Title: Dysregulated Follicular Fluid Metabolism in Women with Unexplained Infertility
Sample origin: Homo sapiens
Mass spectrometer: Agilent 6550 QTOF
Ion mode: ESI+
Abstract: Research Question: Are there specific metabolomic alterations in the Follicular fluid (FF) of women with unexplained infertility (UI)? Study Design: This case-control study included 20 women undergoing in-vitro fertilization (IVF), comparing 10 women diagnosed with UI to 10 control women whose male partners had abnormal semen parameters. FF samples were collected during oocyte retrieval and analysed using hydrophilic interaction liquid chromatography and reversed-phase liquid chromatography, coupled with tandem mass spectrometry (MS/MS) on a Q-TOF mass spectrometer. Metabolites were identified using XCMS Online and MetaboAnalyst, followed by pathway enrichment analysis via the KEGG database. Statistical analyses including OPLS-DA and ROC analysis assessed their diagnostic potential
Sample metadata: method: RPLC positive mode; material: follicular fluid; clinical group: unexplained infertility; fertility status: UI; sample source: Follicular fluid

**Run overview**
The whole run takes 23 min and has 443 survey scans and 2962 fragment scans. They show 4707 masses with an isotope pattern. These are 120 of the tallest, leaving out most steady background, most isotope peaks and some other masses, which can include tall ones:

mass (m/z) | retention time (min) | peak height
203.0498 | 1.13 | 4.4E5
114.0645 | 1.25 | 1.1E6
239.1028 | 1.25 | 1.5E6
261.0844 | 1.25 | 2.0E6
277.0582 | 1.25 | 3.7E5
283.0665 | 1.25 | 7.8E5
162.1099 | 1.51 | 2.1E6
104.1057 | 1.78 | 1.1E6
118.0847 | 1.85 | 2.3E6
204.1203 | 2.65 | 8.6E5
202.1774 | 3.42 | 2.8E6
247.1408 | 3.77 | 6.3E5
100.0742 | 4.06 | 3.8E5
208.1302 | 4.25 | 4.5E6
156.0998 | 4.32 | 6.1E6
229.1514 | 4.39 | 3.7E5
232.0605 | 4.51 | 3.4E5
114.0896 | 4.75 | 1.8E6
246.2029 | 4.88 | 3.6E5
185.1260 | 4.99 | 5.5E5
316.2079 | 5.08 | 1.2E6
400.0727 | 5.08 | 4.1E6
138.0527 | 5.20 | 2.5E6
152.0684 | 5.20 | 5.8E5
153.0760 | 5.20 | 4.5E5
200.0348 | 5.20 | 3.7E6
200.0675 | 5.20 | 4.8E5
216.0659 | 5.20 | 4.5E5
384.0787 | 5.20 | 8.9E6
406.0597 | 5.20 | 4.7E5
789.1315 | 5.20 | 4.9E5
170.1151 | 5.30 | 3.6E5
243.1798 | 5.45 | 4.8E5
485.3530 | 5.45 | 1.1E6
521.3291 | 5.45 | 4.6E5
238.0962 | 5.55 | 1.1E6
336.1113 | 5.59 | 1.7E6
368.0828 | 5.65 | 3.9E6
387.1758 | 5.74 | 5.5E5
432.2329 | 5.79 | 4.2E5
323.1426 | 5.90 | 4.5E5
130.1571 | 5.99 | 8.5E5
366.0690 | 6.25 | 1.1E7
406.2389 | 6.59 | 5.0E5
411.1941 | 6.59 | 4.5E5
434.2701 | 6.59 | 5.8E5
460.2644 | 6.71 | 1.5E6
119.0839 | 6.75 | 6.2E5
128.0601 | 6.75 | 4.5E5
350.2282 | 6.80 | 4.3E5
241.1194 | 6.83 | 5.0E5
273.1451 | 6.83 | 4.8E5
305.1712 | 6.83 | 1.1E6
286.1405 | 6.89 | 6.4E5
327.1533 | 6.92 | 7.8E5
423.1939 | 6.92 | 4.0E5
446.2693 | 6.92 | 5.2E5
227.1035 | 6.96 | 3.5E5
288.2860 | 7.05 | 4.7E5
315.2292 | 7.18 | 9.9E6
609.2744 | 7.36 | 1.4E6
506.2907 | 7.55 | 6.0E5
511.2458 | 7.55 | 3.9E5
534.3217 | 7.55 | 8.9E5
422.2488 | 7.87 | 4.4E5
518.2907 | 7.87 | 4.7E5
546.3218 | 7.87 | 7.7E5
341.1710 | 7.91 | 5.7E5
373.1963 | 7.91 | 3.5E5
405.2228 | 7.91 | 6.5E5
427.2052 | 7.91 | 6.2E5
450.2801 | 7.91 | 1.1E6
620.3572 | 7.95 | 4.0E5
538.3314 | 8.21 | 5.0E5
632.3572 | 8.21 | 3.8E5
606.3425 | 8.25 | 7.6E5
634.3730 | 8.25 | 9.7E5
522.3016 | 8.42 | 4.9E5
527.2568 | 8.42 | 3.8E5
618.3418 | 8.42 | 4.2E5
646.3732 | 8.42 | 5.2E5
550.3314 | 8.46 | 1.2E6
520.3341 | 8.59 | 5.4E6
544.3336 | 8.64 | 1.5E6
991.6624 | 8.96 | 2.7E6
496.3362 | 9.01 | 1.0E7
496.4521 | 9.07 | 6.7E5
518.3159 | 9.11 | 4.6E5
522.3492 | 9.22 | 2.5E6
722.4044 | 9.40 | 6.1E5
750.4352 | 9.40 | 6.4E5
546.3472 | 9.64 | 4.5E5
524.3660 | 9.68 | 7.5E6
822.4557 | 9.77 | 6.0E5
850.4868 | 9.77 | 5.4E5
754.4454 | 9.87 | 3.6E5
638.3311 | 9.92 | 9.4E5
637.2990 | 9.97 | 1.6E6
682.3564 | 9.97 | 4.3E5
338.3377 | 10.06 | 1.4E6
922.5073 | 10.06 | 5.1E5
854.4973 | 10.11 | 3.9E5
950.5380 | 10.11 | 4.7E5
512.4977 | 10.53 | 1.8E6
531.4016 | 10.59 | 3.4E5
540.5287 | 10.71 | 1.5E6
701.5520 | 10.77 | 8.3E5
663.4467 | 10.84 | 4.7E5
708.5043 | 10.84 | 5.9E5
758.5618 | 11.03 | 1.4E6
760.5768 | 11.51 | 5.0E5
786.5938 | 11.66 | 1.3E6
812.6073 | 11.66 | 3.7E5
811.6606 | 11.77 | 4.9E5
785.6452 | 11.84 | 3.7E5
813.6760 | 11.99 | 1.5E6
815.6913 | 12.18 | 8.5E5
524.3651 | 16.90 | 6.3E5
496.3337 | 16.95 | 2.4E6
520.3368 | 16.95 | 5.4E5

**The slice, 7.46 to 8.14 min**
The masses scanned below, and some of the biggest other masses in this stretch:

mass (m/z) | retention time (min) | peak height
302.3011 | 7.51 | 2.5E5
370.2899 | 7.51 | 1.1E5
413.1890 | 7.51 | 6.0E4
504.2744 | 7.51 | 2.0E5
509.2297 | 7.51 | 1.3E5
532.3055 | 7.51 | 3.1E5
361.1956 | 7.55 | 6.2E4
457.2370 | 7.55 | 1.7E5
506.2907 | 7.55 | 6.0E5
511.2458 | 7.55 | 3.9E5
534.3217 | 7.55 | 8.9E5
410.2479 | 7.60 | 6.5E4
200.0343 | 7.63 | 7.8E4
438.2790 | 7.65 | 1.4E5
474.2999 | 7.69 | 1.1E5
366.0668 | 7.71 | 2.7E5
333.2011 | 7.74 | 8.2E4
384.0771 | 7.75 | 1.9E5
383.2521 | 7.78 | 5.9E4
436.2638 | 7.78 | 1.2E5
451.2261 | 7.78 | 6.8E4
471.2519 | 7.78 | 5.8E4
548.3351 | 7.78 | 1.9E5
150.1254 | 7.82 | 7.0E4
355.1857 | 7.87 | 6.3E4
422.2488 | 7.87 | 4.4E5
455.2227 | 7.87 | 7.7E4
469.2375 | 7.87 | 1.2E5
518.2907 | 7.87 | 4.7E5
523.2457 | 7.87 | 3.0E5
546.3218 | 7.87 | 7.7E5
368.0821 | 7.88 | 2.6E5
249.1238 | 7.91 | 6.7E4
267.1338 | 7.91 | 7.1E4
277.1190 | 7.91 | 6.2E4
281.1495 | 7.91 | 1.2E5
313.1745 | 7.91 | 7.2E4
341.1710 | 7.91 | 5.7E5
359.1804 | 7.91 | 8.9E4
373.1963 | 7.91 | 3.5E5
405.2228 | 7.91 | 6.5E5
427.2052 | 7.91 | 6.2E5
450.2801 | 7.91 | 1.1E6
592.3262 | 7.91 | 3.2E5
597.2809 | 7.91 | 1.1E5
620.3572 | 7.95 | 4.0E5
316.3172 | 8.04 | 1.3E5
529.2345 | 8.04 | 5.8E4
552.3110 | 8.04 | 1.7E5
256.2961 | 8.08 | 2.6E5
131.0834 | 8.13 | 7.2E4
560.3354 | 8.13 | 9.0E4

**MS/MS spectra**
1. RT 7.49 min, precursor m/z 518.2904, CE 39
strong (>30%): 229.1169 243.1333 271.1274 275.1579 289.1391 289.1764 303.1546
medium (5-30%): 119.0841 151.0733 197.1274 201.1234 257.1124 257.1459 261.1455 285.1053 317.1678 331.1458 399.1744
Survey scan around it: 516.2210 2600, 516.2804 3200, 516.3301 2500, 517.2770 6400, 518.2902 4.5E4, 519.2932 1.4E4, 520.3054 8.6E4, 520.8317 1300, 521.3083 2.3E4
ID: By mass alone: 119.0841 C9H11+. Formula: undetermined. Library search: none.

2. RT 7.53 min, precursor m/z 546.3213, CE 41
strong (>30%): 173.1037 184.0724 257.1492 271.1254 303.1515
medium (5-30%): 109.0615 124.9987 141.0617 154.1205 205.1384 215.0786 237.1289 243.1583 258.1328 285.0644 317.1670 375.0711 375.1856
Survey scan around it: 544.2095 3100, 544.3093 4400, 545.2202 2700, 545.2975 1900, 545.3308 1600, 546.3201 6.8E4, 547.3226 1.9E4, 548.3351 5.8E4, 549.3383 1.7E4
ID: Formula: undetermined. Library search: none.

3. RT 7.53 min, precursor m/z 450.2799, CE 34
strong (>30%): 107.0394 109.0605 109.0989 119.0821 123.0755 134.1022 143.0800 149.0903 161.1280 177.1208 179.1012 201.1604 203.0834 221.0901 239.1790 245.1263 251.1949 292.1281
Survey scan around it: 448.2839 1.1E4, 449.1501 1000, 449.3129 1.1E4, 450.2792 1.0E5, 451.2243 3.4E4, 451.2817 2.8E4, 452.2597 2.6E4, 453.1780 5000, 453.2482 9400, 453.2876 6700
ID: By mass alone: 149.0903 C5H13N2O3+, 143.0800 C6H11N2O2+. Formula: undetermined. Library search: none.

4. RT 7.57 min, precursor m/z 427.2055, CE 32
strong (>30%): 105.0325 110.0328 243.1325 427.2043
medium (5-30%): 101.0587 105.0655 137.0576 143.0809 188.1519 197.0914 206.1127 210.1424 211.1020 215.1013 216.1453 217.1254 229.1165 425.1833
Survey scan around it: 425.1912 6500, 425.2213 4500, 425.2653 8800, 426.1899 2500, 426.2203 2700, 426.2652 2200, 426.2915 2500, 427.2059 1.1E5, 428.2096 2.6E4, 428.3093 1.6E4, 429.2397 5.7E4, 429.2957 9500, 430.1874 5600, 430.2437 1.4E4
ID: Formula: undetermined. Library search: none.

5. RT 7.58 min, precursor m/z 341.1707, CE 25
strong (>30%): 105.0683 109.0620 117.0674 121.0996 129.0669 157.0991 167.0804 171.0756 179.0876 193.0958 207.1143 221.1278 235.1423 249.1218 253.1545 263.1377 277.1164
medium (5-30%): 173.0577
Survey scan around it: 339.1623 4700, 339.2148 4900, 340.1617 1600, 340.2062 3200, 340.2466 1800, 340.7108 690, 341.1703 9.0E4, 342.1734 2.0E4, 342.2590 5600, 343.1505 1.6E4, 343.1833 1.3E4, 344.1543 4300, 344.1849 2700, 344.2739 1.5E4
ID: By mass alone: 157.0991 C12H13+, 121.0996 C9H13+, 105.0683 C8H9+. Formula: undetermined. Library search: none.

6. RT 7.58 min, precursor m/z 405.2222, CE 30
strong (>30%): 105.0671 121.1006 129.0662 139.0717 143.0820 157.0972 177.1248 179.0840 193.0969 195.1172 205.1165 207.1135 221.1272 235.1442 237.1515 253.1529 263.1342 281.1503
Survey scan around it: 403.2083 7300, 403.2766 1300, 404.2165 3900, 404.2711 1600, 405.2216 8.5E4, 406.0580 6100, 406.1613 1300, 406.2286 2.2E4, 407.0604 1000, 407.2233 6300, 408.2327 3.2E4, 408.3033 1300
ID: By mass alone: 121.1006 C9H13+. Formula: undetermined. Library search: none.

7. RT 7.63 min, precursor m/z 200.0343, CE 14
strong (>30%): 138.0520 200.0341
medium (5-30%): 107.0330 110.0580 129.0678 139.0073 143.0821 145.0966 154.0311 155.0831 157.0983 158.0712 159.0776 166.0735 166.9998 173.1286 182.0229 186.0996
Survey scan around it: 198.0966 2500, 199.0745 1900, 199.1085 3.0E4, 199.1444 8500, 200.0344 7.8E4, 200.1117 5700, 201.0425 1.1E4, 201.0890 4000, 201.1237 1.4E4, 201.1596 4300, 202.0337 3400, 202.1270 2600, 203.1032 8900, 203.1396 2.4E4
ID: Precursor loses H2O to 182.0229. Formula: undetermined. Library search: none.

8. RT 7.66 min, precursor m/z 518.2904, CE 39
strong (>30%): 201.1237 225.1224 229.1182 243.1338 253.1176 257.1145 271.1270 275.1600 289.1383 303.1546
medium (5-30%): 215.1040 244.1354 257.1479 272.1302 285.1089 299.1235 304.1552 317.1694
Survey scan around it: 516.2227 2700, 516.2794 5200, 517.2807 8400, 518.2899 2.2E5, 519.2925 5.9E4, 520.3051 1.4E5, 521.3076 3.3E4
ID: Formula: undetermined. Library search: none.

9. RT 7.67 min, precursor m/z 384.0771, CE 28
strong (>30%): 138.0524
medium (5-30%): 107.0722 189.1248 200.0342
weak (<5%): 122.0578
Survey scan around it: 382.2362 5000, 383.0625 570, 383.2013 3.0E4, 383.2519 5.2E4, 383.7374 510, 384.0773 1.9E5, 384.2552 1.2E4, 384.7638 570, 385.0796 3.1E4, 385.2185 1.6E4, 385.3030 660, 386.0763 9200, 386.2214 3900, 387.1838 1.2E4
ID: [M+H]+ of C16H15F2N3O4S; best candidate, uncertain: Pantoprazole, COc1ccnc(CS(=O)c2nc3cc(OC(F)F)ccc3[nH]2)c1OC.

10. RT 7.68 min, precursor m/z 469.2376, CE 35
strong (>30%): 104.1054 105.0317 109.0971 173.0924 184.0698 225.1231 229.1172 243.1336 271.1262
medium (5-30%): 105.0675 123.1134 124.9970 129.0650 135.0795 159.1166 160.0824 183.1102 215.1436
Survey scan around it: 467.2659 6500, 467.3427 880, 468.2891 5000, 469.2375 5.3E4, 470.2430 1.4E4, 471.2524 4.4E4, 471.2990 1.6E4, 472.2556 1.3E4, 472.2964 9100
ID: By mass alone: 135.0795 C9H11O+, 104.1054 C5H14NO+. Often a marker: 104.1054 (choline); isomers are possible. Formula: undetermined. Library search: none.

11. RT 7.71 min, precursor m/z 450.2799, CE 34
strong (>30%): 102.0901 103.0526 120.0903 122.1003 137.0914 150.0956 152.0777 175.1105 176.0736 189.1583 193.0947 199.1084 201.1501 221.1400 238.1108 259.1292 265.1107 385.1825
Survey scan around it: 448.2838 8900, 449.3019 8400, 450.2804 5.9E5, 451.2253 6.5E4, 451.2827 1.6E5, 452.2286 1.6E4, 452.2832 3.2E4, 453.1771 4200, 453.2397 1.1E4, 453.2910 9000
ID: By mass alone: 103.0526 C8H7+. Formula: undetermined. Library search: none.

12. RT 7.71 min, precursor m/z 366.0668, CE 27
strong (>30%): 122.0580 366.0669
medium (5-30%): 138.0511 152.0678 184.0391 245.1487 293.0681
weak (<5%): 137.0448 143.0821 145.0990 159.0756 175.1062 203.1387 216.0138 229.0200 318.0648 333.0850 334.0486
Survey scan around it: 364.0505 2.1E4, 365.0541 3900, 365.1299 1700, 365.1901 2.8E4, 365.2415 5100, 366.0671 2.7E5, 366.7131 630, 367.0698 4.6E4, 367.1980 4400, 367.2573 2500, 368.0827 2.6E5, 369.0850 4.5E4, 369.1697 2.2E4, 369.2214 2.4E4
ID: Ion formula C16H14F2N3O3S+; adduct and structure open. A better scan would help confirm this.

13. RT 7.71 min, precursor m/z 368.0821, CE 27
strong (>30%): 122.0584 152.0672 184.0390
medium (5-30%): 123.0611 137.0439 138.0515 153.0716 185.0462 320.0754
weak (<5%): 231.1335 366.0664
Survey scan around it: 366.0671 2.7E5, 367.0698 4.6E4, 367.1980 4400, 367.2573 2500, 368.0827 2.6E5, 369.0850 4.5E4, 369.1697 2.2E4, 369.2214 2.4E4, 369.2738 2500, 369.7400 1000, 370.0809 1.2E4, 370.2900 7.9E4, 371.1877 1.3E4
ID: Ion formula C16H16F2N3O3S+; adduct and structure open. Estimated probability 0.95. Likely class: Benzimidazoles.
Peaks: m/z 184.0390 C8H7FNO3+; m/z 122.0584 C7H8NO+

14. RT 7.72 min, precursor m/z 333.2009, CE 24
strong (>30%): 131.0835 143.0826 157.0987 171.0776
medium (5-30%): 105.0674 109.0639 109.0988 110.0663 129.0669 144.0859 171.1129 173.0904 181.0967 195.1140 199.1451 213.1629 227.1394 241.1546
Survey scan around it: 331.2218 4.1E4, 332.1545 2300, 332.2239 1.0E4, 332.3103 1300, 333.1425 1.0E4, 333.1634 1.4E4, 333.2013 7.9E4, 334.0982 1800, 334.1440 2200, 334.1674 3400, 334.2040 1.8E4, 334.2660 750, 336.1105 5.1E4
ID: Best ion formula, uncertain: C18H30NaO4+. Estimated probability 0.53.
Peaks: m/z 241.1546 C15H22NaO+; m/z 227.1394 C14H20NaO+; m/z 213.1629 C16H21+; m/z 171.0776 C10H12NaO+; m/z 131.0835 C10H11+; m/z 109.0639 C7H9O+

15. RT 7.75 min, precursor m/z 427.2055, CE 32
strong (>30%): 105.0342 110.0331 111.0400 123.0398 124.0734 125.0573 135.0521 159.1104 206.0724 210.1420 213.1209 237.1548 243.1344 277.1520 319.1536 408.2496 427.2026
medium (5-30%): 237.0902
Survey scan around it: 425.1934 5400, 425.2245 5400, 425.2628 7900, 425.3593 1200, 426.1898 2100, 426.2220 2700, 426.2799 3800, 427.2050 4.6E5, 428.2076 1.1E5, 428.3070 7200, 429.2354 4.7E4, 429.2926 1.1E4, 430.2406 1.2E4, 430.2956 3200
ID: By mass alone: 110.0331 C4H4N3O+. Formula: undetermined. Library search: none.

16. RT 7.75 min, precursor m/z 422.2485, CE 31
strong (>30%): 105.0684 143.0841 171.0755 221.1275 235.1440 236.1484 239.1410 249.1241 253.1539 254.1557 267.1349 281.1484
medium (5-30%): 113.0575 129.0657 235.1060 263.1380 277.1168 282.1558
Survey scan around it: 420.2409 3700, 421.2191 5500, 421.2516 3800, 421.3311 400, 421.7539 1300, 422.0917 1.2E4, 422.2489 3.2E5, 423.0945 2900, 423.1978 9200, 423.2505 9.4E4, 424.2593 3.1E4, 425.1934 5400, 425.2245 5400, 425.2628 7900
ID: By mass alone: 143.0841 C11H11+, 105.0684 C8H9+. Formula: undetermined. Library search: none.

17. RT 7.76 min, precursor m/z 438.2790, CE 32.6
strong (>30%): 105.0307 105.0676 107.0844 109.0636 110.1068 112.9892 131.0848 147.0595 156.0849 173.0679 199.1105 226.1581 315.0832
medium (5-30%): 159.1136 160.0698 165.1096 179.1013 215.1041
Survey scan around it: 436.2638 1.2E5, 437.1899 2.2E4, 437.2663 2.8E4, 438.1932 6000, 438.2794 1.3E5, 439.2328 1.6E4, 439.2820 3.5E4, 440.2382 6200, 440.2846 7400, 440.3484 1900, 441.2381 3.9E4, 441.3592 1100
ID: By mass alone: 131.0848 C10H11+, 107.0844 C8H11+. Formula: undetermined. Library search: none.

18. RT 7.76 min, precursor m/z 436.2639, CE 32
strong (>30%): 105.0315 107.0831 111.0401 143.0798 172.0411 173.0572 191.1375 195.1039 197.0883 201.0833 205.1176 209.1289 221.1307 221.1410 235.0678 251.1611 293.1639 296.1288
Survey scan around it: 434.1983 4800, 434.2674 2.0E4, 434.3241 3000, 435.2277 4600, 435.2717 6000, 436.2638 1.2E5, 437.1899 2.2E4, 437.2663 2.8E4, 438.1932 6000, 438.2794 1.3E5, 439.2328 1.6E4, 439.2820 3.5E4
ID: By mass alone: 143.0798 C6H11N2O2+. Formula: undetermined. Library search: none.

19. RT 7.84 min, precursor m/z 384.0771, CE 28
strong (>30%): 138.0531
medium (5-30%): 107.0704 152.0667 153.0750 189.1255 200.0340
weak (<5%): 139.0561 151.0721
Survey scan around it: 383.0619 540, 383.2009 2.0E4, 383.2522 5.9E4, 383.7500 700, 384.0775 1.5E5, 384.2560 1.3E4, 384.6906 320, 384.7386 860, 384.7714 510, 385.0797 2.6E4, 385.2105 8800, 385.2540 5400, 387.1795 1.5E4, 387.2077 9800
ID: Tentatively COc1ccnc(CS(=O)c2nc3ccc(C(O)(F)F)cc3[nH]2)c1OC or a related isomer (C16H15F2N3O4S, [M+H]+). Estimated probability 0.52. Likely class: Benzimidazoles.
Peaks: m/z 200.0340 C8H7FNO4+; m/z 138.0531 C7H8NO2+

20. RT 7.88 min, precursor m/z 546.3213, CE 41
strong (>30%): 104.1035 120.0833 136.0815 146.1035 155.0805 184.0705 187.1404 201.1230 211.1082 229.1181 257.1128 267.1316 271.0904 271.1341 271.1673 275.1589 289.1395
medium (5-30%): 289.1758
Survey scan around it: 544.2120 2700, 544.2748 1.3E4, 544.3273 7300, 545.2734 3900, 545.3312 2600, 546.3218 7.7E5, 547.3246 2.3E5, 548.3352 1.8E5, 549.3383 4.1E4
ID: Formula: undetermined. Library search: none.

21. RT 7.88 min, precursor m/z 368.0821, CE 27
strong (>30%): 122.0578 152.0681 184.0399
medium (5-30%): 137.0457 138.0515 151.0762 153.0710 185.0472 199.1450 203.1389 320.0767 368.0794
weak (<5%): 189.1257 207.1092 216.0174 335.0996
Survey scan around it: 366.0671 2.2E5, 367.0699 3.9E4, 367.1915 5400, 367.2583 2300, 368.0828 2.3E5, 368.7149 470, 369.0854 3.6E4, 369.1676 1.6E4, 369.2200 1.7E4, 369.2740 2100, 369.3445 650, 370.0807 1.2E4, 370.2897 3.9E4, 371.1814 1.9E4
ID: Formula: undetermined. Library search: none.

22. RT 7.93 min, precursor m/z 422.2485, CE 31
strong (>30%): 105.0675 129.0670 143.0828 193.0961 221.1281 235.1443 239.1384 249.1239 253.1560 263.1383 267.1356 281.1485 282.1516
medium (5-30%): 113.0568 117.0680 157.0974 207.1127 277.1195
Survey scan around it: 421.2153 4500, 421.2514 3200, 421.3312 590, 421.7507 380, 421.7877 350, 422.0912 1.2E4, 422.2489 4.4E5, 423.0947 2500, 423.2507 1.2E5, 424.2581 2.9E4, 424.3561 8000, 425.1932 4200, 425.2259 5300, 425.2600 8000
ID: By mass alone: 117.0680 C9H9+. Formula: undetermined. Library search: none.

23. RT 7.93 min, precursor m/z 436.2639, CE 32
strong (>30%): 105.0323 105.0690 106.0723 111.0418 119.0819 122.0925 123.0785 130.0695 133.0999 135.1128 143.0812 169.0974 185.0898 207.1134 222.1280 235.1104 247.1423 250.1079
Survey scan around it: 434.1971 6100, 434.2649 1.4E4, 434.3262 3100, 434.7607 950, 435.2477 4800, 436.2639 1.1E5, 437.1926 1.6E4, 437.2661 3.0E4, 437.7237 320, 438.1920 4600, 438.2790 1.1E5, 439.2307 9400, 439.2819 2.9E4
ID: By mass alone: 133.0999 C10H13+, 105.0690 C8H9+. Formula: undetermined. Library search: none.

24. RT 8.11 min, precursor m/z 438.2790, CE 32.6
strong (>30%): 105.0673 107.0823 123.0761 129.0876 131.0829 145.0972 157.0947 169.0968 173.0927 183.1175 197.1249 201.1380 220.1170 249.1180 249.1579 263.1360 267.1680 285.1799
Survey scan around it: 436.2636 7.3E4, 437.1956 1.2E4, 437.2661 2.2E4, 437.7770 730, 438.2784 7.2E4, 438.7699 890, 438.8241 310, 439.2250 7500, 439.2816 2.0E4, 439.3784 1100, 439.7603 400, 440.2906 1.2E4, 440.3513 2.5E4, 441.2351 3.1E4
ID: Formula: undetermined. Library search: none.

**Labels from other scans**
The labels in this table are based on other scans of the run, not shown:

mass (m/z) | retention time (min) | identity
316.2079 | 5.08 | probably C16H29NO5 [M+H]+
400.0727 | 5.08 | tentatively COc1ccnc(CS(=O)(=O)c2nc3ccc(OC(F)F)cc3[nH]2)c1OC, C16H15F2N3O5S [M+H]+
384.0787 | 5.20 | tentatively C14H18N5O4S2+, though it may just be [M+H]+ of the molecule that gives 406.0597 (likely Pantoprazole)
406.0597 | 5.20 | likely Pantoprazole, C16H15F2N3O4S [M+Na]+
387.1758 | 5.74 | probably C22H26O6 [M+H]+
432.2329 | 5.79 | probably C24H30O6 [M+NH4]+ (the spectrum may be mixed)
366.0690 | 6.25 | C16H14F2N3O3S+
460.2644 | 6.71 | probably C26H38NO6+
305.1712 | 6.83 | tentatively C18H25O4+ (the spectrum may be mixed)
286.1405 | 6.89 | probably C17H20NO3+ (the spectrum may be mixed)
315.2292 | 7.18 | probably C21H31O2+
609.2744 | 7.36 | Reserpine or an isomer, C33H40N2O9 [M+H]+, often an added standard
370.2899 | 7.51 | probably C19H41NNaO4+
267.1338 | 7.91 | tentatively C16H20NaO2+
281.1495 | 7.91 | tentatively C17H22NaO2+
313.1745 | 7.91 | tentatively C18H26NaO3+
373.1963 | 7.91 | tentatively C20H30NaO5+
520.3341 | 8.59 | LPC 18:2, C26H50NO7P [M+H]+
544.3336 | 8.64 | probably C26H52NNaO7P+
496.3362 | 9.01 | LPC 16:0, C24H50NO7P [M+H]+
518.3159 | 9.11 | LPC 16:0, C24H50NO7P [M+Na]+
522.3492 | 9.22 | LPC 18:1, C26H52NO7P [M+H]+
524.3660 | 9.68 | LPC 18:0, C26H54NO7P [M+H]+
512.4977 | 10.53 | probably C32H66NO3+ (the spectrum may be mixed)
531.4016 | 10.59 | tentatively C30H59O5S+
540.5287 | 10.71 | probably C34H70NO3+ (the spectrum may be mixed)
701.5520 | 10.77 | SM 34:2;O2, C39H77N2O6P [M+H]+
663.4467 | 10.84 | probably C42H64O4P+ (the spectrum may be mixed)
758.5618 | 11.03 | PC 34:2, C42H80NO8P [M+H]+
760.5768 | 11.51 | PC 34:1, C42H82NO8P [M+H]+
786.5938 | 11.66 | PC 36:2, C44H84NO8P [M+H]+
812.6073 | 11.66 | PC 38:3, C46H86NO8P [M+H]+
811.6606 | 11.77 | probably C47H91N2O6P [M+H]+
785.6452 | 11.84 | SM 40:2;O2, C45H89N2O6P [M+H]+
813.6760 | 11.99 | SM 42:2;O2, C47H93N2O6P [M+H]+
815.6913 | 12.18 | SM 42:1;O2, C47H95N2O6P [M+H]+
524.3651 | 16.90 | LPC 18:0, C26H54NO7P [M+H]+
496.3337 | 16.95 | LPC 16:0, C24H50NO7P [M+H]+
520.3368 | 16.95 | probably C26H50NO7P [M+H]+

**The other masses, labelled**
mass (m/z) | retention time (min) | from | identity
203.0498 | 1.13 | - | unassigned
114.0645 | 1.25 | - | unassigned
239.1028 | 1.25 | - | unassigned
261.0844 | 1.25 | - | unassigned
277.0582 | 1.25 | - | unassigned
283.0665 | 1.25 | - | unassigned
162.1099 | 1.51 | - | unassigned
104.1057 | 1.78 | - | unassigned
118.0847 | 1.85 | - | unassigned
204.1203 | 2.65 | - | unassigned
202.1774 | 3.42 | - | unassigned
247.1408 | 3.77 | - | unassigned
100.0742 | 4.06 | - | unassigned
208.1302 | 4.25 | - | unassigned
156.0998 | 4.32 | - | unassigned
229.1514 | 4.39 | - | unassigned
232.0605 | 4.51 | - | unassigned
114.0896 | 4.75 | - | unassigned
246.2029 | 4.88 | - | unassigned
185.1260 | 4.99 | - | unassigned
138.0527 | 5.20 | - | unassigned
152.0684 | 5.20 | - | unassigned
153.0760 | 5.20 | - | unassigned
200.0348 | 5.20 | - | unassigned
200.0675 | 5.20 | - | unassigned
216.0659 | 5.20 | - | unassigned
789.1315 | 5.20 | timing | probably [2M+Na]+ of the molecule that gives 406.0597 (likely Pantoprazole)
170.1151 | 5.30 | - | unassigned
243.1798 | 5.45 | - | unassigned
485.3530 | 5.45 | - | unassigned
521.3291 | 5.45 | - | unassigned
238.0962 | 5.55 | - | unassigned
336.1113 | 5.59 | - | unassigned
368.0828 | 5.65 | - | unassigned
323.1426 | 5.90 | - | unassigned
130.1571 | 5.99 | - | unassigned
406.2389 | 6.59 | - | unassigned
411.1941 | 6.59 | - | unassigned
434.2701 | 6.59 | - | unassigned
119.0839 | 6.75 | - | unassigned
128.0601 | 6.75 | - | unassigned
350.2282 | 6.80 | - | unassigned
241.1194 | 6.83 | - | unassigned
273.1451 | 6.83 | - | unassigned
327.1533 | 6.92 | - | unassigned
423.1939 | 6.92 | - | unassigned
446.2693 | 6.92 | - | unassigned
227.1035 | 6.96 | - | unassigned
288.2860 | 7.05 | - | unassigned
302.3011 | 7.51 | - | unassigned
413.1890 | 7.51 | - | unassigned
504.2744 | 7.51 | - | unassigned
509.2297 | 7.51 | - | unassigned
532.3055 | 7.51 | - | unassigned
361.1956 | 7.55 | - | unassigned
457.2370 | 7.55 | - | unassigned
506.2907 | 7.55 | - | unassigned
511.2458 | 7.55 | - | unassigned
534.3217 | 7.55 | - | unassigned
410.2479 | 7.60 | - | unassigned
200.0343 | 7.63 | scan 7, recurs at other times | unassigned (perhaps background, or a peak's tail)
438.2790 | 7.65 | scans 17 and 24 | unassigned
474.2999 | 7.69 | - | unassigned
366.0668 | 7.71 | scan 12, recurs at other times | probably C16H14F2N3O3S+ (perhaps background, or a peak's tail)
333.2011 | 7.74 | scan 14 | tentatively C18H30NaO4+
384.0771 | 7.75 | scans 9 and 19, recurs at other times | tentatively Pantoprazole, C16H15F2N3O4S [M+H]+ (perhaps background, or a peak's tail)
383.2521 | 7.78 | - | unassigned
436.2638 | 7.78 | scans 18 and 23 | unassigned
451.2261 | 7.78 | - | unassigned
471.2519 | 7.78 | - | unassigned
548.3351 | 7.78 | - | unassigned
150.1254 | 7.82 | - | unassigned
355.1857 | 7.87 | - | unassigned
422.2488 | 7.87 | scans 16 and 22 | unassigned
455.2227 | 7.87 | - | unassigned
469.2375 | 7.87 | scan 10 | unassigned
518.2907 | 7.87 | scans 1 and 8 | unassigned
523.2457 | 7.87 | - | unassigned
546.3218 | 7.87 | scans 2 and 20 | unassigned
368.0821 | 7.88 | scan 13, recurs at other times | C16H16F2N3O3S+ (perhaps background, or a peak's tail)
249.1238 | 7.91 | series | likely an ethoxylated polymer, one of a series with steps of C2H4O
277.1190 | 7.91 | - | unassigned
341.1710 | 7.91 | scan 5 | unassigned
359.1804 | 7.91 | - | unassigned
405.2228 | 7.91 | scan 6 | unassigned
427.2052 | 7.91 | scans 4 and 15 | unassigned
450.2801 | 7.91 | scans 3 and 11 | unassigned
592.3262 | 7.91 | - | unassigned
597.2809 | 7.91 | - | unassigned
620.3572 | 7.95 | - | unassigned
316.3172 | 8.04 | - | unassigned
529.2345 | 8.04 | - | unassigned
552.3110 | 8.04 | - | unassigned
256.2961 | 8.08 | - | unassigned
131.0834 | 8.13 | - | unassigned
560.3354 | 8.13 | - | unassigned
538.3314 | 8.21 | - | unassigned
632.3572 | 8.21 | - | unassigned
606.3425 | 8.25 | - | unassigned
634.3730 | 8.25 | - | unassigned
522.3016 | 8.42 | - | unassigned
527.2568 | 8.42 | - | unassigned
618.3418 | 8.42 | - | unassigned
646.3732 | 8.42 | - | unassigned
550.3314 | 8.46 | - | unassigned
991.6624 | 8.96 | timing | probably [2M+H]+ of the molecule that gives 496.3362 (LPC 16:0)
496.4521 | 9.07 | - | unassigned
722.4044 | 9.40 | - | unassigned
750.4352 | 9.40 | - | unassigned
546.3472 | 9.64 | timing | probably [M+Na]+ of the molecule that gives 524.3660 (LPC 18:0)
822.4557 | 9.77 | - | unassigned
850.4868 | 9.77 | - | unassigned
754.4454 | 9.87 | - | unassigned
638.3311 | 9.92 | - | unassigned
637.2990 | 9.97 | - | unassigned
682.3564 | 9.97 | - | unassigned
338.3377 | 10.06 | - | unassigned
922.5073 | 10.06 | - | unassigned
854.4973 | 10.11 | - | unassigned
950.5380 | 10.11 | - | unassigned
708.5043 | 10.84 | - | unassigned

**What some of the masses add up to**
- At 5.20 min, 2 masses probably come from one molecule, likely Pantoprazole (C16H15F2N3O4S): 406.0597 [M+Na]+ and 789.1315 [2M+Na]+.
- At 9.01 min, 2 masses probably come from one molecule, LPC 16:0 (C24H50NO7P): 496.3362 [M+H]+ and 991.6624 [2M+H]+.
- At 9.68 min, 2 masses probably come from one molecule, LPC 18:0 (C26H54NO7P): 524.3660 [M+H]+ and 546.3472 [M+Na]+.